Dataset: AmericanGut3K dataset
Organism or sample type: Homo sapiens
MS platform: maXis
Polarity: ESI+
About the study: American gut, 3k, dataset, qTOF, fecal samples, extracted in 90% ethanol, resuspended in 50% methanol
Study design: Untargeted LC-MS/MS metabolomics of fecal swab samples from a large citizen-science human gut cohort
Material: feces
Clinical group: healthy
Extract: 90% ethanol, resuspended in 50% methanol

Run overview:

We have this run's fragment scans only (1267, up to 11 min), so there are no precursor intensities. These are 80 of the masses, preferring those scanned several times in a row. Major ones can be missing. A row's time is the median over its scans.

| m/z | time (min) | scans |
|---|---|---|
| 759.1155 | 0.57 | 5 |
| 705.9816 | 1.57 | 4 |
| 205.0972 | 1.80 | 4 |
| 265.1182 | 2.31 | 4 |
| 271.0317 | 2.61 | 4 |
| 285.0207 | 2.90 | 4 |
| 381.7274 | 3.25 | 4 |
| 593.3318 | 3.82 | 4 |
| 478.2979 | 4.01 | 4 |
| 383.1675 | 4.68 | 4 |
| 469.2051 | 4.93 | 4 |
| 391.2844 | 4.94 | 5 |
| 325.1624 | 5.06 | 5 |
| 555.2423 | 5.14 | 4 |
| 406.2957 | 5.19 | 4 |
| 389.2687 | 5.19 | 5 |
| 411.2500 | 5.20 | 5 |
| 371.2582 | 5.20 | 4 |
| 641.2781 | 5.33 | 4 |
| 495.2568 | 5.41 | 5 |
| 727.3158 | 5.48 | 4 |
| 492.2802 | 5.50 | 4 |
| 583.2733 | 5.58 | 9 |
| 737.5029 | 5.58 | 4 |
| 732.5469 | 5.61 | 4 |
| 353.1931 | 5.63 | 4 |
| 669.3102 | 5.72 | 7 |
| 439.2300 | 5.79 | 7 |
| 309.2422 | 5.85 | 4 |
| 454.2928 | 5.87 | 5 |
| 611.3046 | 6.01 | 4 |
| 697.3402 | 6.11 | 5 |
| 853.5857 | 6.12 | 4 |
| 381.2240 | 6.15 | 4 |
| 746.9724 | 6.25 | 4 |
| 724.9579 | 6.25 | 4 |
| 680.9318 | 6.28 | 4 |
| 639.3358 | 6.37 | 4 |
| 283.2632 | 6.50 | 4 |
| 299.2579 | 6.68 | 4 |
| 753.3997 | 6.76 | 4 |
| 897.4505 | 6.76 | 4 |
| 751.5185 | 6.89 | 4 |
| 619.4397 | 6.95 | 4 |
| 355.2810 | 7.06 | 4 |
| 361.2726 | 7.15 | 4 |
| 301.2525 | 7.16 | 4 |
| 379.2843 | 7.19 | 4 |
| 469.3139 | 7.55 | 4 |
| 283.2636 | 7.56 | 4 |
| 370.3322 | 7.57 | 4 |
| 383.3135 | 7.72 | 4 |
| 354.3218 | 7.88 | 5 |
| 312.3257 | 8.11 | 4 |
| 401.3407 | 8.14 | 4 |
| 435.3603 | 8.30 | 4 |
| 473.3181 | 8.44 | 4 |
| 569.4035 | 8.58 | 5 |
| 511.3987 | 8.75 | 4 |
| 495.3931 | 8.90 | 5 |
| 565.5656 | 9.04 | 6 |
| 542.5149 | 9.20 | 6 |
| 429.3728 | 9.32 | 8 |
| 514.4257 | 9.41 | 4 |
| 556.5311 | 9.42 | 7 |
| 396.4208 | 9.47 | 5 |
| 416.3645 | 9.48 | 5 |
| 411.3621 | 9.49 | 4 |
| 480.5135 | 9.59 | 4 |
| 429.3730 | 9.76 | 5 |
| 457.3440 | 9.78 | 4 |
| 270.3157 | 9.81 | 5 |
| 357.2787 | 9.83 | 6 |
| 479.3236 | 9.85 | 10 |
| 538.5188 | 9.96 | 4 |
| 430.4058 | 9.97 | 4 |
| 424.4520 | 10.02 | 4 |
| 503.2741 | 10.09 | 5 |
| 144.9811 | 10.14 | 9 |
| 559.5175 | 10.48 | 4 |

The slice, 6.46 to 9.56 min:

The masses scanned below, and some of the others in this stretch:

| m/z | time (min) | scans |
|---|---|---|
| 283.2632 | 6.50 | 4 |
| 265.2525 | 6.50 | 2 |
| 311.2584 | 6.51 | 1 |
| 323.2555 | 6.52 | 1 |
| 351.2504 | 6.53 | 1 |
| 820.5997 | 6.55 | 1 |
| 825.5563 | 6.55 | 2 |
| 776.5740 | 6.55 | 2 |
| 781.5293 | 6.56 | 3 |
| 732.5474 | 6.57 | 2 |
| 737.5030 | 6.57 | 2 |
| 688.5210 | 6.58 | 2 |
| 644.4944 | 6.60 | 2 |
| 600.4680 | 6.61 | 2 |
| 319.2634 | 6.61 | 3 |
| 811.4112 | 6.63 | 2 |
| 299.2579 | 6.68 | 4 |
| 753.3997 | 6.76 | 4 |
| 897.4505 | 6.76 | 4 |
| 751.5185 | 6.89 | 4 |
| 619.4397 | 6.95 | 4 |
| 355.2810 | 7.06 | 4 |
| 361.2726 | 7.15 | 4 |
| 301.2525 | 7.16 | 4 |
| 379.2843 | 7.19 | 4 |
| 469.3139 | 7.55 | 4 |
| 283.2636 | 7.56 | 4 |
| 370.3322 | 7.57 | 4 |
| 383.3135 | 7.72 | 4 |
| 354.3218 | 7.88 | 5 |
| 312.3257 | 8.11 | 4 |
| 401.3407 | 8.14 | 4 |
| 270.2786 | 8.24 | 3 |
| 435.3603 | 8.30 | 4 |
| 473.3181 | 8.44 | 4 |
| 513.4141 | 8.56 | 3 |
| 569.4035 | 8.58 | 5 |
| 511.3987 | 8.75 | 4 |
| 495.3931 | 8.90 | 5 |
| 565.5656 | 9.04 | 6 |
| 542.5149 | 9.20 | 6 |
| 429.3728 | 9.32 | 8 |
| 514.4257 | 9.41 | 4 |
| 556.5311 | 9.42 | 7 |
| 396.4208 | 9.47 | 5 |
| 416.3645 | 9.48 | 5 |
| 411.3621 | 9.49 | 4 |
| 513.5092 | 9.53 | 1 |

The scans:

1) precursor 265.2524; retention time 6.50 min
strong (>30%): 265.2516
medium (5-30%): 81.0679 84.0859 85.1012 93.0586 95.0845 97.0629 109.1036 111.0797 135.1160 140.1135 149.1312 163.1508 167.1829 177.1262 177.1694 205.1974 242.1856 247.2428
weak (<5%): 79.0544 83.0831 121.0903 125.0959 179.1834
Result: Ion formula C18H33O+; adduct and structure open.

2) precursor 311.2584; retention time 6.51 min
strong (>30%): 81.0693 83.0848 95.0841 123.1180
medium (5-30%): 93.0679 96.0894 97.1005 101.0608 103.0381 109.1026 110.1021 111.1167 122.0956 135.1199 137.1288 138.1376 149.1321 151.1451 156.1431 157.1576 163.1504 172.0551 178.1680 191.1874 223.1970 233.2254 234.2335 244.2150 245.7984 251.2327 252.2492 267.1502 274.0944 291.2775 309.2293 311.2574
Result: Ion formula C19H35O3+; adduct and structure open. A better scan would help confirm this.

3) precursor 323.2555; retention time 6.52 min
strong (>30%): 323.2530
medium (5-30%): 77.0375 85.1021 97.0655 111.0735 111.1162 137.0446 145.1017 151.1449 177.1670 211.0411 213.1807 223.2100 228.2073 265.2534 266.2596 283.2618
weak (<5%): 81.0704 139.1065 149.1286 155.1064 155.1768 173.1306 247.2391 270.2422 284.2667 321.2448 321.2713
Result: Ion formula probably C18H36NaO3+.
Possible structures for C18H36O3 [M+Na]+ (probability):
- 25% 10(S)-Hydroxyoctadecanoic acid, CCCCCCCCC(O)CCCCCCCCC(=O)O
- 9% 2-hydroxyoctadecanoate, CCCCCCCCCCCCCCCCC(O)C(=O)O
- 66% other

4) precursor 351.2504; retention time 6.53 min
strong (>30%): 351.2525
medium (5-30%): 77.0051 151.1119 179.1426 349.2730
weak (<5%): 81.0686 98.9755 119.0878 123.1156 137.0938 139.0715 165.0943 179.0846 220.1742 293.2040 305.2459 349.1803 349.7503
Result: Losses from the precursor: CH2O2 to 305.2459. Small ions: 151.1119 C10H15O+.

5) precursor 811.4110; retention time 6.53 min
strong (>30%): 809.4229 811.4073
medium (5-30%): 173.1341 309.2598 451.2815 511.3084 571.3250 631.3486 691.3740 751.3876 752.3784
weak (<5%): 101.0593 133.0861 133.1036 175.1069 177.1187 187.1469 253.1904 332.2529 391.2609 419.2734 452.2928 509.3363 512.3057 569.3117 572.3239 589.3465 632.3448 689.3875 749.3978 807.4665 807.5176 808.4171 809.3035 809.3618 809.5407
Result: Ion formula probably C39H64NaO16+. A better scan would help confirm this.

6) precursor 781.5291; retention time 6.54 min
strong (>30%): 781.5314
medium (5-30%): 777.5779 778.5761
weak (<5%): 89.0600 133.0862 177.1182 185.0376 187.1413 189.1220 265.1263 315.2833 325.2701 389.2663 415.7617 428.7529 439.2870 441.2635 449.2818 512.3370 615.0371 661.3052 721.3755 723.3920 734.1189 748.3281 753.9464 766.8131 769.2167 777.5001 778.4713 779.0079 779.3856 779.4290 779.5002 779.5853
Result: Ion formula probably C38H78NaO14+. Another ion of the same compound would help confirm this.

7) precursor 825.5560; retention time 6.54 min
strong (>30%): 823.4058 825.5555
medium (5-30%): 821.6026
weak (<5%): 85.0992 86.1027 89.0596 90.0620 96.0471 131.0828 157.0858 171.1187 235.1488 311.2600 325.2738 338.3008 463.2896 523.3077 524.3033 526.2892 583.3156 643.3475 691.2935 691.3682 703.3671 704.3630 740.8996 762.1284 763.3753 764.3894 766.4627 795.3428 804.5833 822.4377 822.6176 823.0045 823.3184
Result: Ion formula probably C40H82NaO15+. Another ion of the same compound would help confirm this.

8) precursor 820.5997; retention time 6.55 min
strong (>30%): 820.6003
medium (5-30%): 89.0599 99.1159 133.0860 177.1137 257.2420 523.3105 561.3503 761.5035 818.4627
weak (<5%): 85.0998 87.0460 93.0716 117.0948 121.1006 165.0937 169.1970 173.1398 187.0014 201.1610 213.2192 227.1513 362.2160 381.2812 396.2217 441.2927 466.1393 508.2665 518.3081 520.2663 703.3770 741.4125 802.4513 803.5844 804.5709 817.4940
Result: Ion formula probably C40H86NO15+.

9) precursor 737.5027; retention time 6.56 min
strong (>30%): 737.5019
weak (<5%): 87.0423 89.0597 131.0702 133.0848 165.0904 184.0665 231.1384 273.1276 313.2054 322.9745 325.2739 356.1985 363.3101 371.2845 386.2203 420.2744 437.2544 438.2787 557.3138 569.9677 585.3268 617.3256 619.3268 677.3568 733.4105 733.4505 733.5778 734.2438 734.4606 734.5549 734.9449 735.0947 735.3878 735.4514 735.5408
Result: Ion formula probably C36H74NaO13+. Another ion of the same compound would help confirm this.

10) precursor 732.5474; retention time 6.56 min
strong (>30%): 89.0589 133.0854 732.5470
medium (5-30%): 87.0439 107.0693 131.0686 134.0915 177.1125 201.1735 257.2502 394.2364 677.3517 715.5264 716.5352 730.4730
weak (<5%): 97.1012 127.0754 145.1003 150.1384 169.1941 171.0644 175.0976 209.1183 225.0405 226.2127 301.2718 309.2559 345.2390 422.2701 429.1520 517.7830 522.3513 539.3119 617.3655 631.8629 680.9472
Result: C36H78NO13+; most likely C36H74O13 as [M+NH4]+. No structure assigned.
Possible structures for C36H74O13 [M+NH4]+ (probability):
- 48% CCCCCCCCCCCCOCCOCCOCCOCCOCCOCCOCCOCCOCCOCCOCCOCCO
- 52% other

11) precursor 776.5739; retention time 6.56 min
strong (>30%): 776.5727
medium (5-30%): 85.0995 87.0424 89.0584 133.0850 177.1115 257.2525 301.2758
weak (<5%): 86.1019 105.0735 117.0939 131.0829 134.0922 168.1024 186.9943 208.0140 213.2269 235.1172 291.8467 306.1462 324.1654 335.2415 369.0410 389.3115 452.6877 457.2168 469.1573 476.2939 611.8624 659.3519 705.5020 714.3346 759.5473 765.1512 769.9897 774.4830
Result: Ion formula probably C38H82NO14+.

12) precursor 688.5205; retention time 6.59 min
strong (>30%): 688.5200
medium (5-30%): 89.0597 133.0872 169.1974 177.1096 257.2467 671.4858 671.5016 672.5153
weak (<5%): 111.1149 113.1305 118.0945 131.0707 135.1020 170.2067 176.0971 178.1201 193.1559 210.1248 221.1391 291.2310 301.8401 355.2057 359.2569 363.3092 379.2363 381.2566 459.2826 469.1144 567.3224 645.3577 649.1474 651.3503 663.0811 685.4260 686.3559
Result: C34H74NO12+; most likely C34H70O12 as [M+NH4]+. No structure assigned.

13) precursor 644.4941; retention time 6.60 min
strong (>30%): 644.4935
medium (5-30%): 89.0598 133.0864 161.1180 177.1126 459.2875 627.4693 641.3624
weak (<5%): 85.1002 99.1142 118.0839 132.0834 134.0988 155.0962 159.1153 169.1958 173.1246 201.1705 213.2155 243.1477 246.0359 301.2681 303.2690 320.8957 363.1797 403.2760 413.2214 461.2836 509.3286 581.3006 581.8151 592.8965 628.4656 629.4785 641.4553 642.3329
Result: Likely CCCCCCCCCCCCOCCOCCOCCOCCOCCOCCOCCOCCOCCOCCO or a close isomer (C32H66O11, [M+NH4]+).

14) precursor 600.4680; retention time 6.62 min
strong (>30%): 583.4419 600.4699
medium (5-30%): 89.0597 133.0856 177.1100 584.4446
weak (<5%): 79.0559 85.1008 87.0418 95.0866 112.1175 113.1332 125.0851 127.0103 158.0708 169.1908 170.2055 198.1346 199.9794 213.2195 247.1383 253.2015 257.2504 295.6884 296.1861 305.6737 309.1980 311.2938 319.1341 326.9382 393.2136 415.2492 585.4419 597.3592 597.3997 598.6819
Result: Tentatively Polidocanol, CCCCCCCCCCCCOCCOCCOCCOCCOCCOCCOCCOCCOCCO or a related isomer (C30H62O10, [M+NH4]+).

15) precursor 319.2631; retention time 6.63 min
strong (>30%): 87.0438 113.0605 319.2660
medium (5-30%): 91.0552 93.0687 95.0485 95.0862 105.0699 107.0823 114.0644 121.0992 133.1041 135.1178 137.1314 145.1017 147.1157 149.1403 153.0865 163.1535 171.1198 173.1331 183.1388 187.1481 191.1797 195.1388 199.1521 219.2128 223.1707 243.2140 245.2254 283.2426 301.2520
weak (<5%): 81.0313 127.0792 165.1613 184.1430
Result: Ion formula C21H35O2+; adduct and structure open. A better scan would help confirm this.
Possible structures for C21H34O2 [M+H]+ (probability):
- 22% 3alpha-hydroxy-5alpha-pregnan-20-one, CC(=O)C1CCC2C3CCC4CC(O)CCC4(C)C3CCC12C
- 6% CC(=O)OC1CCC2C3CCC4CCCCC4(C)C3CCC12C
- 5% 5alpha-pregnan-20beta-ol-3-one, CC(O)C1CCC2C3CCC4CC(=O)CCC4(C)C3CCC12C
- 67% other

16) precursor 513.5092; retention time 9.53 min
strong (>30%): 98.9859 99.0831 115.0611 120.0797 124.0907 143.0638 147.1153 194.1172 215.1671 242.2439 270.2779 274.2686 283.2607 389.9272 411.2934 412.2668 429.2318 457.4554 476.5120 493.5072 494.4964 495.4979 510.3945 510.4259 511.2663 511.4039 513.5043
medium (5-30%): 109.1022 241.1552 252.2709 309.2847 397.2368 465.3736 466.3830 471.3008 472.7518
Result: Losses from the precursor: H2O to 495.4979. Small ions: 120.0797 C8H10N+.

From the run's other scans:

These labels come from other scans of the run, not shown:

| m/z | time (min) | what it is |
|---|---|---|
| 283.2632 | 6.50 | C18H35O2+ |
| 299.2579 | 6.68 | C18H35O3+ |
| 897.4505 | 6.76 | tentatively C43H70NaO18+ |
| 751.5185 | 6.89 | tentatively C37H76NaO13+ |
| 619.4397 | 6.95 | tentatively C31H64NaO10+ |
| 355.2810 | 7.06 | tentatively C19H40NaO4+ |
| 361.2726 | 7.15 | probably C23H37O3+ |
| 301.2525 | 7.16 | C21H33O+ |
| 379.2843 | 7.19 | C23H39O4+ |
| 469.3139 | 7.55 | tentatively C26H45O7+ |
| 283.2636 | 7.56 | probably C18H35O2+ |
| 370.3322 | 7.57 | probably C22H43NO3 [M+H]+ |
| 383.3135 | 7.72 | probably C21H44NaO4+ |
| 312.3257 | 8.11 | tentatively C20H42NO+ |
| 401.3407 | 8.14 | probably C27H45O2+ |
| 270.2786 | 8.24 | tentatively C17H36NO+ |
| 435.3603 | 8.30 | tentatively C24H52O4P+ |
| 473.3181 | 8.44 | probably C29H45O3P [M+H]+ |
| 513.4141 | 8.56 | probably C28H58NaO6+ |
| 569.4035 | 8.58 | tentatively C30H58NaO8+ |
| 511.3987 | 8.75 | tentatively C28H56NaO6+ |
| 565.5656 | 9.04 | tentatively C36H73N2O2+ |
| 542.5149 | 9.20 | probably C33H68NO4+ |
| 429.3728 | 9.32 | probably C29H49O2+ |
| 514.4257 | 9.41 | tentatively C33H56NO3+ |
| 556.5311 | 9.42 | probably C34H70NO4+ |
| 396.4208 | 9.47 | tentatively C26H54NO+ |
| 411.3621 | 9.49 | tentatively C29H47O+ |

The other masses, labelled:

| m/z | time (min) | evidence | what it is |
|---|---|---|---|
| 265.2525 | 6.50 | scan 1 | probably C18H33O+ |
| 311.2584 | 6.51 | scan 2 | probably C19H35O3+ |
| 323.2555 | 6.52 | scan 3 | tentatively C18H36NaO3+ |
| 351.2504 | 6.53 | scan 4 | unassigned |
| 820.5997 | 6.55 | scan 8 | tentatively C40H86NO15+, in a PEG-type series, so probably a contaminant |
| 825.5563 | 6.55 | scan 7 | tentatively C40H82NaO15+ |
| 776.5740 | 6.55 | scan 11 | tentatively C38H82NO14+, in a PEG-type series, so probably a contaminant |
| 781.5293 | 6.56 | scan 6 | tentatively C38H78NaO14+ |
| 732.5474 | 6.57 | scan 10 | probably C36H74O13 [M+NH4]+, in a PEG-type series, so probably a contaminant |
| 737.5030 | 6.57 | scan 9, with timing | probably [M+Na]+ of the molecule that gives 732.5474 (C36H74O13), in a PEG-type series, so probably a contaminant |
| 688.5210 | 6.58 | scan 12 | probably C34H70O12 [M+NH4]+, in a PEG-type series, so probably a contaminant |
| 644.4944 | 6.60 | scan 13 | likely CCCCCCCCCCCCOCCOCCOCCOCCOCCOCCOCCOCCOCCOCCO or an isomer, C32H66O11 [M+NH4]+, usually a lab contaminant |
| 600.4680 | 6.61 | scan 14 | tentatively Polidocanol or an isomer, C30H62O10 [M+NH4]+, usually a lab contaminant |
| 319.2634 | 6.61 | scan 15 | probably C21H35O2+ |
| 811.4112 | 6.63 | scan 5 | tentatively C39H64NaO16+ |
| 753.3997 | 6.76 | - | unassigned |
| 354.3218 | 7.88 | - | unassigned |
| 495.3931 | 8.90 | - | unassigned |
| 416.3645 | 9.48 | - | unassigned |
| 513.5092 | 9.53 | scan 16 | unassigned |

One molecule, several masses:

- At 6.57 min, 2 masses probably come from one molecule, C36H74O13, in a PEG-type series, so probably a contaminant: 732.5474 [M+NH4]+ and 737.5030 [M+Na]+.